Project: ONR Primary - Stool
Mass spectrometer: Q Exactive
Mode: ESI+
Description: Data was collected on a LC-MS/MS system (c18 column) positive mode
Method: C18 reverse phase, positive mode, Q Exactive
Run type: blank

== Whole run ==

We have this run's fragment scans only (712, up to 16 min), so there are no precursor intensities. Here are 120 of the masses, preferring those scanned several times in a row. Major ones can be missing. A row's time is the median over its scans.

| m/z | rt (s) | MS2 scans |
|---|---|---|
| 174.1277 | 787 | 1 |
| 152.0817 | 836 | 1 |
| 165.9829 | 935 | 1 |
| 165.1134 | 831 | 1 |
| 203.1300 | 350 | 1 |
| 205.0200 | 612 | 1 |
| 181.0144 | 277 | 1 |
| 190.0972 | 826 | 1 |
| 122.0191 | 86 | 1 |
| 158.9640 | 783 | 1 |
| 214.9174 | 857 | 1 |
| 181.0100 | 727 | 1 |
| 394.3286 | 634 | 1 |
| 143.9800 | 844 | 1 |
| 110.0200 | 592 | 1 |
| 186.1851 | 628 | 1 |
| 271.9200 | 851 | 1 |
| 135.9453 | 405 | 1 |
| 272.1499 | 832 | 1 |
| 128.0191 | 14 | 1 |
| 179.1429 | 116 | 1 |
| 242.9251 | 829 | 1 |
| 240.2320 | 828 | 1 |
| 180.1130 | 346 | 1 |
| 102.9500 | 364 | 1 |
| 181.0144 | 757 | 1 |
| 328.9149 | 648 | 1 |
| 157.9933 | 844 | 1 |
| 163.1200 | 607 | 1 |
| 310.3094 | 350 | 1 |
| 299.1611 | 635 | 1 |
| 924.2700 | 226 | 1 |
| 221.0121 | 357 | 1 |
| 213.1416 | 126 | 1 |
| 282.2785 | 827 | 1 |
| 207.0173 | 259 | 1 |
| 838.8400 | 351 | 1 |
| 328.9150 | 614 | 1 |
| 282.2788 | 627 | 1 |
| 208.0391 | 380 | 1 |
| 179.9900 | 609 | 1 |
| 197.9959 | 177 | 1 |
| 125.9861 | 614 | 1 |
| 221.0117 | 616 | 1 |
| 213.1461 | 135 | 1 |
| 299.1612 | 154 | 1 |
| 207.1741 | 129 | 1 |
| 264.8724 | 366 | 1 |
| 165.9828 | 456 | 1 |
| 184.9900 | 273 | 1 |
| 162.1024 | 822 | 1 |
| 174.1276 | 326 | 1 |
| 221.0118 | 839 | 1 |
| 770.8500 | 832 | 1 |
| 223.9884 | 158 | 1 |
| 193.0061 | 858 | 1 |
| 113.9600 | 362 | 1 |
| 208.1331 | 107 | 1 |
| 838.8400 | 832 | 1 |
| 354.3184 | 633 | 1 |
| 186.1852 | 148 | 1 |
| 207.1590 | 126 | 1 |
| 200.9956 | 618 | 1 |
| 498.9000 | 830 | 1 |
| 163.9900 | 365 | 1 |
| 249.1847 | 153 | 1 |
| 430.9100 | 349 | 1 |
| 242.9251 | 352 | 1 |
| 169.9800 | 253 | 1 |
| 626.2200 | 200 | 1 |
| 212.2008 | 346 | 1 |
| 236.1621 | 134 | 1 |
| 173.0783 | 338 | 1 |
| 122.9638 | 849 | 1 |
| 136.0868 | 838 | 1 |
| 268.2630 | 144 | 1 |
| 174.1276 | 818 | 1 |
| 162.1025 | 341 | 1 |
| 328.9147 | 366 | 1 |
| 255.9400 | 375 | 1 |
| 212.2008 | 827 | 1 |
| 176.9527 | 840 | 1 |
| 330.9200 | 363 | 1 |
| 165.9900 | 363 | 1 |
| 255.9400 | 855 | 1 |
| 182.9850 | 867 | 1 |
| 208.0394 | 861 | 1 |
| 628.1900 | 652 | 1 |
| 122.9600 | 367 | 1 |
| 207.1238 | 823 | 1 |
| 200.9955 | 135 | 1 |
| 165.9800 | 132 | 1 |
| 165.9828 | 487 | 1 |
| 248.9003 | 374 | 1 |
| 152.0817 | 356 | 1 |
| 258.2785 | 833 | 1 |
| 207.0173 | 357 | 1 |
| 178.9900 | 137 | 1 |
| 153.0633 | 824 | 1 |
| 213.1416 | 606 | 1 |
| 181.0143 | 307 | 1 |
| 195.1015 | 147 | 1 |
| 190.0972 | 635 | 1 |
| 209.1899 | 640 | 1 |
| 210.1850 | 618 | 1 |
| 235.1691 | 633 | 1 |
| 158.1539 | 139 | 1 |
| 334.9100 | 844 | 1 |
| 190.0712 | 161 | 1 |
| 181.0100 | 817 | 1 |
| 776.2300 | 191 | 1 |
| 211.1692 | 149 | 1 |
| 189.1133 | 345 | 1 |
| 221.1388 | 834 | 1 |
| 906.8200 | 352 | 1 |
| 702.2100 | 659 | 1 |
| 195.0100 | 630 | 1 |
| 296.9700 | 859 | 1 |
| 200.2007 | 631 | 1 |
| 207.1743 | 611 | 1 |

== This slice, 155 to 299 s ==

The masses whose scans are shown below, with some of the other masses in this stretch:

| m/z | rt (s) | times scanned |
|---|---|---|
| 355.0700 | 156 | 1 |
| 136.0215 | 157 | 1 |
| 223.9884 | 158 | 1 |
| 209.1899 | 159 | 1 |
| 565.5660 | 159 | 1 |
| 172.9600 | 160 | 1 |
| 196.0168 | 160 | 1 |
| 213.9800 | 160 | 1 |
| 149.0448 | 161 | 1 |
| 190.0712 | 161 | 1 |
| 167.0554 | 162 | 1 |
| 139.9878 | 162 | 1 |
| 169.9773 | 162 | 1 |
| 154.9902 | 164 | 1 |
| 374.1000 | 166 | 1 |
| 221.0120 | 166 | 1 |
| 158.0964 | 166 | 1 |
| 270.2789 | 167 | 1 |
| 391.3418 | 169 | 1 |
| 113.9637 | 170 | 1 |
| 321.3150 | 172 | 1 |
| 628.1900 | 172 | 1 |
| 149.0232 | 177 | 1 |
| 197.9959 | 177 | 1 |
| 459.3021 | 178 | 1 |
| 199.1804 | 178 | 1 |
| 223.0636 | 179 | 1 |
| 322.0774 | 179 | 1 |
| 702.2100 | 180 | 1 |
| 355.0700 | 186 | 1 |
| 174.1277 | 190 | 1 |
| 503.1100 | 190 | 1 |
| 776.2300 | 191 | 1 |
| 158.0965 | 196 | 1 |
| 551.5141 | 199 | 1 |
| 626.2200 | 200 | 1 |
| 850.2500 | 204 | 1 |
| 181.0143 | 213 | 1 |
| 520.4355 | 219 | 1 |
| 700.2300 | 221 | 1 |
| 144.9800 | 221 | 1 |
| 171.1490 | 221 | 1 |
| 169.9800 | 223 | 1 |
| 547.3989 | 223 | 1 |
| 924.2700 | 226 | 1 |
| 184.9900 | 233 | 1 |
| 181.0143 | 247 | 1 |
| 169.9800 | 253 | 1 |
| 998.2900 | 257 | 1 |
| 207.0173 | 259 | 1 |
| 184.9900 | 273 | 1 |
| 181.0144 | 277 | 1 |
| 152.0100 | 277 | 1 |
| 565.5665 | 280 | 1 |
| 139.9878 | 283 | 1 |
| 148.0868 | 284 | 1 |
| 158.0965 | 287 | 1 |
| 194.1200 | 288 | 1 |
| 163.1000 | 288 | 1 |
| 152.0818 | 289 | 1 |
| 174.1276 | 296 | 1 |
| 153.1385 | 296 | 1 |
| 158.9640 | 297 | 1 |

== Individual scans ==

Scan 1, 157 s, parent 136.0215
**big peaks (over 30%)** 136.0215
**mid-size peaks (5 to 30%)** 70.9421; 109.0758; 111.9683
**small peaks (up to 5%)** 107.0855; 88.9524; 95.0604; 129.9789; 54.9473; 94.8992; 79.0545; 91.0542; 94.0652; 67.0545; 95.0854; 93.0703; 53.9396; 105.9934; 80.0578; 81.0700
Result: Unknown.

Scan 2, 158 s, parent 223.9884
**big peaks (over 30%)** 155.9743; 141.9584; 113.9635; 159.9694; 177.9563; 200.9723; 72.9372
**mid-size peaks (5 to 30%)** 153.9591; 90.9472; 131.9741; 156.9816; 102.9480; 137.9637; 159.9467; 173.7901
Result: Likely inorganic or metal-containing ion.

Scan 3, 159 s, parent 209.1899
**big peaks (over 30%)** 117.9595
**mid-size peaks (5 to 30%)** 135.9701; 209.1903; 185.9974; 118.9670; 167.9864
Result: Likely inorganic or metal-containing ion.

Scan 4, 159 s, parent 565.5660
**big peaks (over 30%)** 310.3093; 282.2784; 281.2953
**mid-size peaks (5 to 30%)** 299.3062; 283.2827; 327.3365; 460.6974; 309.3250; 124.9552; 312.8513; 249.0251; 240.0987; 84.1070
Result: Tentatively N-[2-(hexadecanoylamino)ethyl]octadecanamide, CCCCCCCCCCCCCCCCCC(=O)NCCNC(=O)CCCCCCCCCCCCCCC or a related isomer (C36H72N2O2, [M+H]+).
Candidates for C36H72N2O2 [M+H]+, with the chance of each: N-[2-(hexadecanoylamino)ethyl]octadecanamide, CCCCCCCCCCCCCCCCCC(=O)NCCNC(=O)CCCCCCCCCCCCCCC 48%; none of these 52%
Annotated peaks: 281.2953 = C18H37N2+; 282.2784 = C18H36NO+; 299.3062 = C18H39N2O+; 309.3250 = C20H41N2+; 310.3093 = C20H40NO+; 327.3365 = C20H43N2O+

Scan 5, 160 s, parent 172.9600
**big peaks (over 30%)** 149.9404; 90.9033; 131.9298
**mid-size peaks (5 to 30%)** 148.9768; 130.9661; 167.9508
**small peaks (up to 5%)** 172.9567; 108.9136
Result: Likely inorganic or metal-containing ion.

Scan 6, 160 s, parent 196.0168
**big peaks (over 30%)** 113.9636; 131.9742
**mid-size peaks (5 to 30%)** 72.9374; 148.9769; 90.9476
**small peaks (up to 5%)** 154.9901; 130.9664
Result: Likely inorganic or metal-containing ion.

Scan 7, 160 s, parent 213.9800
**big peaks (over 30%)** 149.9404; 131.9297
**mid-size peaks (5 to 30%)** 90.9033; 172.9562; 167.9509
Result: Likely inorganic or metal-containing ion.

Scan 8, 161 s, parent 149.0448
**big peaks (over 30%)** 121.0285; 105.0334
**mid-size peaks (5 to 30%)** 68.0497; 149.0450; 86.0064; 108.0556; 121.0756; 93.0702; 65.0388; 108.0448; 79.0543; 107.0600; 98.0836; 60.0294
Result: No confident match or formula.

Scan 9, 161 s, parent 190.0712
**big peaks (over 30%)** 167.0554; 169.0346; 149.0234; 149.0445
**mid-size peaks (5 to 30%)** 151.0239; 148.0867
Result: Likely siloxane background ion.

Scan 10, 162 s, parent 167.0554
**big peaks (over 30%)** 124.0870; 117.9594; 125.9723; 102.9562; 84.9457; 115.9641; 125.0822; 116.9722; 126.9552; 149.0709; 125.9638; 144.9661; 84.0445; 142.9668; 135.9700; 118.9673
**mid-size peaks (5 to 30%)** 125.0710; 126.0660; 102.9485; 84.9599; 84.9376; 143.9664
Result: Not annotated.

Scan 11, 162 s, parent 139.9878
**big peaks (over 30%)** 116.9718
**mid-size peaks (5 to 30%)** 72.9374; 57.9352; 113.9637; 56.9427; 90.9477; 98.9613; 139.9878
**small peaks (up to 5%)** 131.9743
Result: Likely inorganic or metal-containing ion.

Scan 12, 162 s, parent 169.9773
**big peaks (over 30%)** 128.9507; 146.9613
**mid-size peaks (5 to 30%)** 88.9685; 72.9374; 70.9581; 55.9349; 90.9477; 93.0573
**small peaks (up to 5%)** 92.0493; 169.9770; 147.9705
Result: Likely inorganic or metal-containing ion.

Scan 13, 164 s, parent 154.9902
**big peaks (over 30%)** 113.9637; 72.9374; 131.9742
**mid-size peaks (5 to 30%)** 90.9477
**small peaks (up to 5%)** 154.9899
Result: Likely inorganic or metal-containing ion.

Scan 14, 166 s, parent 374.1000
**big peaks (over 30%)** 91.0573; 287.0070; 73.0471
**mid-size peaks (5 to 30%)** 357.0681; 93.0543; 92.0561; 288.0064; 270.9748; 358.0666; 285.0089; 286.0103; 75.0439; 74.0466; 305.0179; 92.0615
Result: No annotation.

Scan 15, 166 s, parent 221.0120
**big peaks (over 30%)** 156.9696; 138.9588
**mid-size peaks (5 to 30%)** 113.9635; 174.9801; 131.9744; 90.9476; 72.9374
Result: Likely inorganic or metal-containing ion.

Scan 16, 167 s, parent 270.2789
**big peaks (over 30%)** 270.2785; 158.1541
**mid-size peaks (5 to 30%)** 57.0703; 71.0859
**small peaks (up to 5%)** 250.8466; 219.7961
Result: C17H36NO+; most likely C17H35NO as [M+H]+. No structure assigned.
Candidates for C17H35NO [M+H]+, with the chance of each: N,N-bis(2-ethylhexyl)formamide, CCCCC(CC)CN(C=O)CC(CC)CCCC 15%; N,N-dioctylformamide, CCCCCCCCN(C=O)CCCCCCCC 6%; N-octylnonanamide, CCCCCCCCNC(=O)CCCCCCCC 4%; none of these 75%
Annotated peaks: 57.0703 = C4H9+; 71.0859 = C5H11+ loss of C12H25NO; 158.1541 = C9H20NO+ loss of C8H16; 270.2785 = C17H36NO+ (precursor)

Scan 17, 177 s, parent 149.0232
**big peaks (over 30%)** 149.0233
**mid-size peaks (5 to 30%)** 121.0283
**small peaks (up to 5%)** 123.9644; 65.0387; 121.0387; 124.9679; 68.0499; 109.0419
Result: The ion is C8H5O3+.
Annotated peaks: 65.0387 = C5H5+ loss of C3O3; 121.0283 = C7H5O2+ loss of CO; 149.0233 = C8H5O3+ (precursor)

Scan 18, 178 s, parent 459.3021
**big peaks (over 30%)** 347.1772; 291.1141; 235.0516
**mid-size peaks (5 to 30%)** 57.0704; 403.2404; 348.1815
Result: C28H44O3P+; most likely C28H43O3P as [M+H]+. No structure assigned. Class: Benzene and substituted derivatives.
Candidates for C28H43O3P [M+H]+, with the chance of each: bis(2,4-ditert-butylphenyl) hydrogen phosphite, CC(C)(C)c1ccc(OP(O)Oc2ccc(C(C)(C)C)cc2C(C)(C)C)c(C(C)(C)C)c1 36%; bis(3,5-ditert-butylphenyl) hydrogen phosphite, CC(C)(C)c1cc(OP(O)Oc2cc(C(C)(C)C)cc(C(C)(C)C)c2)cc(C(C)(C)C)c1 3%; bis(3,4-ditert-butylphenyl) hydrogen phosphite, CC(C)(C)c1ccc(OP(O)Oc2ccc(C(C)(C)C)c(C(C)(C)C)c2)cc1C(C)(C)C 3%; none of these 58%
Annotated peaks: 57.0704 = C4H9+; 235.0516 = C12H12O3P+; 291.1141 = C16H20O3P+ loss of C12H24; 347.1772 = C20H28O3P+ loss of C8H16; 403.2404 = C24H36O3P+ loss of C4H8

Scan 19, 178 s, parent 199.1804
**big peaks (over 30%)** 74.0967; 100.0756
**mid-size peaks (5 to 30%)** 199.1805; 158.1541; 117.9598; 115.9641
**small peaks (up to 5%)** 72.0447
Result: C11H23N2O+; most likely C11H22N2O as [M+H]+. No structure assigned.
Candidates for C11H22N2O [M+H]+, with the chance of each: 3-cyclohexyl-1,1-diethylurea, CCN(CC)C(=O)NC1CCCCC1 19%; none of these 81%
Annotated peaks: 72.0447 = C3H6NO+ loss of C8H17N; 74.0967 = C4H12N+ loss of C7H11NO; 100.0756 = C5H10NO+ loss of C6H13N; 158.1541 = C9H20NO+ loss of C2H3N; 199.1805 = C11H23N2O+ (precursor)

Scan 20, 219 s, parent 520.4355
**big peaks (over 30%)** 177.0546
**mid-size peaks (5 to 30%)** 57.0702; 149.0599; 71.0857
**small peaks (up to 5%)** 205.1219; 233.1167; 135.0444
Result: C32H58NO4+; most likely C32H54O4 as [M+NH4]+. No structure assigned.
Annotated peaks: 57.0702 = C4H9+; 71.0857 = C5H11+; 135.0444 = C8H7O2+; 149.0599 = C9H9O2+; 177.0546 = C10H9O3+; 205.1219 = C13H17O2+; 233.1167 = C14H17O3+

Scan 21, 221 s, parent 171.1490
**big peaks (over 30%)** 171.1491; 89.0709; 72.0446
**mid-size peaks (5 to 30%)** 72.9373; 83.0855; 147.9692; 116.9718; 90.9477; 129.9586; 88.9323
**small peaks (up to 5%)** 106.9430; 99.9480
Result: C9H19N2O+; most likely C9H18N2O as [M+H]+. No structure assigned.
Candidates for C9H18N2O [M+H]+, with the chance of each: 3-Cyclohexyl-1,1-dimethylurea, CN(C)C(=O)NC1CCCCC1 31%; none of these 69%
Annotated peaks: 72.0446 = C3H6NO+ loss of C6H13N; 83.0855 = C6H11+ loss of C3H8N2O; 89.0709 = C3H9N2O+ loss of C6H10; 171.1491 = C9H19N2O+ (precursor)

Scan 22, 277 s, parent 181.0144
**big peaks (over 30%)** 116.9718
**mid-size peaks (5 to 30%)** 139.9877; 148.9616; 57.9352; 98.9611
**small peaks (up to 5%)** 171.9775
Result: Likely inorganic or metal-containing ion.

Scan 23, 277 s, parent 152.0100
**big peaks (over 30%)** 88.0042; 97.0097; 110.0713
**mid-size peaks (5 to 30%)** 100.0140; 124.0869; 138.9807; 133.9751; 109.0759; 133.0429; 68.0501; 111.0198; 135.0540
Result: No confident match or formula.

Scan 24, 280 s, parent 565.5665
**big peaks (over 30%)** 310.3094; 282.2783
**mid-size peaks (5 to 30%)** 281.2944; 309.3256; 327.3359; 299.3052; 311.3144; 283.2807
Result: Tentatively N-[2-(hexadecanoylamino)ethyl]octadecanamide, CCCCCCCCCCCCCCCCCC(=O)NCCNC(=O)CCCCCCCCCCCCCCC or a related isomer (C36H72N2O2, [M+H]+).
Candidates for C36H72N2O2 [M+H]+, with the chance of each: N-[2-(hexadecanoylamino)ethyl]octadecanamide, CCCCCCCCCCCCCCCCCC(=O)NCCNC(=O)CCCCCCCCCCCCCCC 49%; none of these 51%
Annotated peaks: 281.2944 = C18H37N2+; 282.2783 = C18H36NO+; 299.3052 = C18H39N2O+; 309.3256 = C20H41N2+; 310.3094 = C20H40NO+; 327.3359 = C20H43N2O+

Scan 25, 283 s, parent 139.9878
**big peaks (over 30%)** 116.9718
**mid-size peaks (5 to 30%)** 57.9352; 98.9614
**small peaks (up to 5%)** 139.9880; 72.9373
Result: Likely inorganic or metal-containing ion. This scan alone may not settle the call.

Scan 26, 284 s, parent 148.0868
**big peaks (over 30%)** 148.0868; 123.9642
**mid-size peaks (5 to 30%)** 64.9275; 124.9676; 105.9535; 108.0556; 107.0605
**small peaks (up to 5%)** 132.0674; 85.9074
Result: Best ion formula, uncertain: C8H10N3+. This scan alone may not settle the call. Much of the strong signal is not assigned to this ion.

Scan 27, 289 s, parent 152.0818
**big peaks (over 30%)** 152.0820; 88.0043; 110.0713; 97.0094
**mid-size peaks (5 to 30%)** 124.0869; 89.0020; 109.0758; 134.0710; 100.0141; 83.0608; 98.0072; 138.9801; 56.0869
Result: Best ion formula, uncertain: C7H10N3O+.

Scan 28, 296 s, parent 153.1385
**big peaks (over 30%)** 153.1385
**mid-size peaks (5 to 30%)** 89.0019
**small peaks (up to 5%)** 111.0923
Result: Best ion formula, uncertain: C9H17N2+. This scan alone may not settle the call.

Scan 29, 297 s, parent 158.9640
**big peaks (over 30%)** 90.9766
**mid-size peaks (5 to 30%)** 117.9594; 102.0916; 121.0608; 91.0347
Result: Likely salt cluster ion.

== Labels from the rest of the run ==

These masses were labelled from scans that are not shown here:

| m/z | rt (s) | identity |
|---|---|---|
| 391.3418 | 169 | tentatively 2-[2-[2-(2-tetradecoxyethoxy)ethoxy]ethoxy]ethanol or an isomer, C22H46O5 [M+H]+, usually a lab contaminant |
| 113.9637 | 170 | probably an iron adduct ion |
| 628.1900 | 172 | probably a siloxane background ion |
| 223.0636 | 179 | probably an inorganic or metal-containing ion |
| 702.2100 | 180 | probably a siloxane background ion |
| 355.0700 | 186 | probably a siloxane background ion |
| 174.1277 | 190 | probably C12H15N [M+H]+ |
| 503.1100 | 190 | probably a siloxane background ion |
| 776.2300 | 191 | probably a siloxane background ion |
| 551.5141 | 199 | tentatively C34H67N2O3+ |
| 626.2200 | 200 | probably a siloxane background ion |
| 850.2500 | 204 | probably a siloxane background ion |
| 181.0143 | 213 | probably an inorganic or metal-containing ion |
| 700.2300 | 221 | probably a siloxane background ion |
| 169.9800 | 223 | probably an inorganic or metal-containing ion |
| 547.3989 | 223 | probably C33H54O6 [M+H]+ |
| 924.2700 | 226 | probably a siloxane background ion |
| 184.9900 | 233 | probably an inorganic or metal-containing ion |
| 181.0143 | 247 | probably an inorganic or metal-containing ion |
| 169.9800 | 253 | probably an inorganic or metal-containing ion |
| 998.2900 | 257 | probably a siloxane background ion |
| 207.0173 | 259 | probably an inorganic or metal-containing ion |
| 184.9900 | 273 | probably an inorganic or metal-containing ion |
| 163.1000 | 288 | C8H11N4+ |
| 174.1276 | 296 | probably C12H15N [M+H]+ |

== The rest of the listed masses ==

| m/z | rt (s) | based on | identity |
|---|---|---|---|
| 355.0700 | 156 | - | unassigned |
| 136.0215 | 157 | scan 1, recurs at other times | unassigned (perhaps background, or a peak's tail) |
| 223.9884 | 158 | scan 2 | probably an inorganic or metal-containing ion |
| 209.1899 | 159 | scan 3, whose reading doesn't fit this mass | unassigned |
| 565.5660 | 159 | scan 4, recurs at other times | tentatively N-[2-(hexadecanoylamino)ethyl]octadecanamide or an isomer, C36H72N2O2 [M+H]+, usually a lab contaminant (perhaps background, or a peak's tail) |
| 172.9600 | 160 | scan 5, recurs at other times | probably an inorganic or metal-containing ion (perhaps background, or a peak's tail) |
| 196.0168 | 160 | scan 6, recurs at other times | probably an inorganic or metal-containing ion (perhaps background, or a peak's tail) |
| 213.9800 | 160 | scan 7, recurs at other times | probably an inorganic or metal-containing ion (perhaps background, or a peak's tail) |
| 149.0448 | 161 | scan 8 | unassigned |
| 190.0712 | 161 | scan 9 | probably a siloxane background ion |
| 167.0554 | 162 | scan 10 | unassigned |
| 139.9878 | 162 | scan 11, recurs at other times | probably an inorganic or metal-containing ion (perhaps background, or a peak's tail) |
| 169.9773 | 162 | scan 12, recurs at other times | probably an inorganic or metal-containing ion (perhaps background, or a peak's tail) |
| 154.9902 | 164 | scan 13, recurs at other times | probably an inorganic or metal-containing ion (perhaps background, or a peak's tail) |
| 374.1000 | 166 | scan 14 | unassigned |
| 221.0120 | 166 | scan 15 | probably an inorganic or metal-containing ion |
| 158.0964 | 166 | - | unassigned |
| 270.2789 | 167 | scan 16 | probably C17H35NO [M+H]+ |
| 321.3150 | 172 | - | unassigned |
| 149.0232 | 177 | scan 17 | C8H5O3+ |
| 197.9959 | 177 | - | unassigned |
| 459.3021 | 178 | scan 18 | probably C28H43O3P [M+H]+ |
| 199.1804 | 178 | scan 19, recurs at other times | probably C11H22N2O [M+H]+ (perhaps background, or a peak's tail) |
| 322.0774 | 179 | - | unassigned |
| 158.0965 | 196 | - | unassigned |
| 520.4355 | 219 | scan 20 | probably C32H54O4 [M+NH4]+ |
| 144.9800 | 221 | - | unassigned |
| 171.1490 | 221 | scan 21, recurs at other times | probably C9H18N2O [M+H]+ (perhaps background, or a peak's tail) |
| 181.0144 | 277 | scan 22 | probably an inorganic or metal-containing ion |
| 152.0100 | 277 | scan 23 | unassigned |
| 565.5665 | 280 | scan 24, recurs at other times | tentatively N-[2-(hexadecanoylamino)ethyl]octadecanamide or an isomer, C36H72N2O2 [M+H]+, usually a lab contaminant (perhaps background, or a peak's tail) |
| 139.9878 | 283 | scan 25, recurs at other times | probably an inorganic or metal-containing ion (perhaps background, or a peak's tail) |
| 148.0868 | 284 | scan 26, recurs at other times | tentatively C8H10N3+ (the spectrum may be mixed) (perhaps background, or a peak's tail) |
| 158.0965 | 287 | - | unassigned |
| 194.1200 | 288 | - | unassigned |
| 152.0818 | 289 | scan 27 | tentatively C7H10N3O+ |
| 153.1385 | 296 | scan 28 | tentatively C9H17N2+ |
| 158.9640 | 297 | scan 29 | probably a salt cluster ion |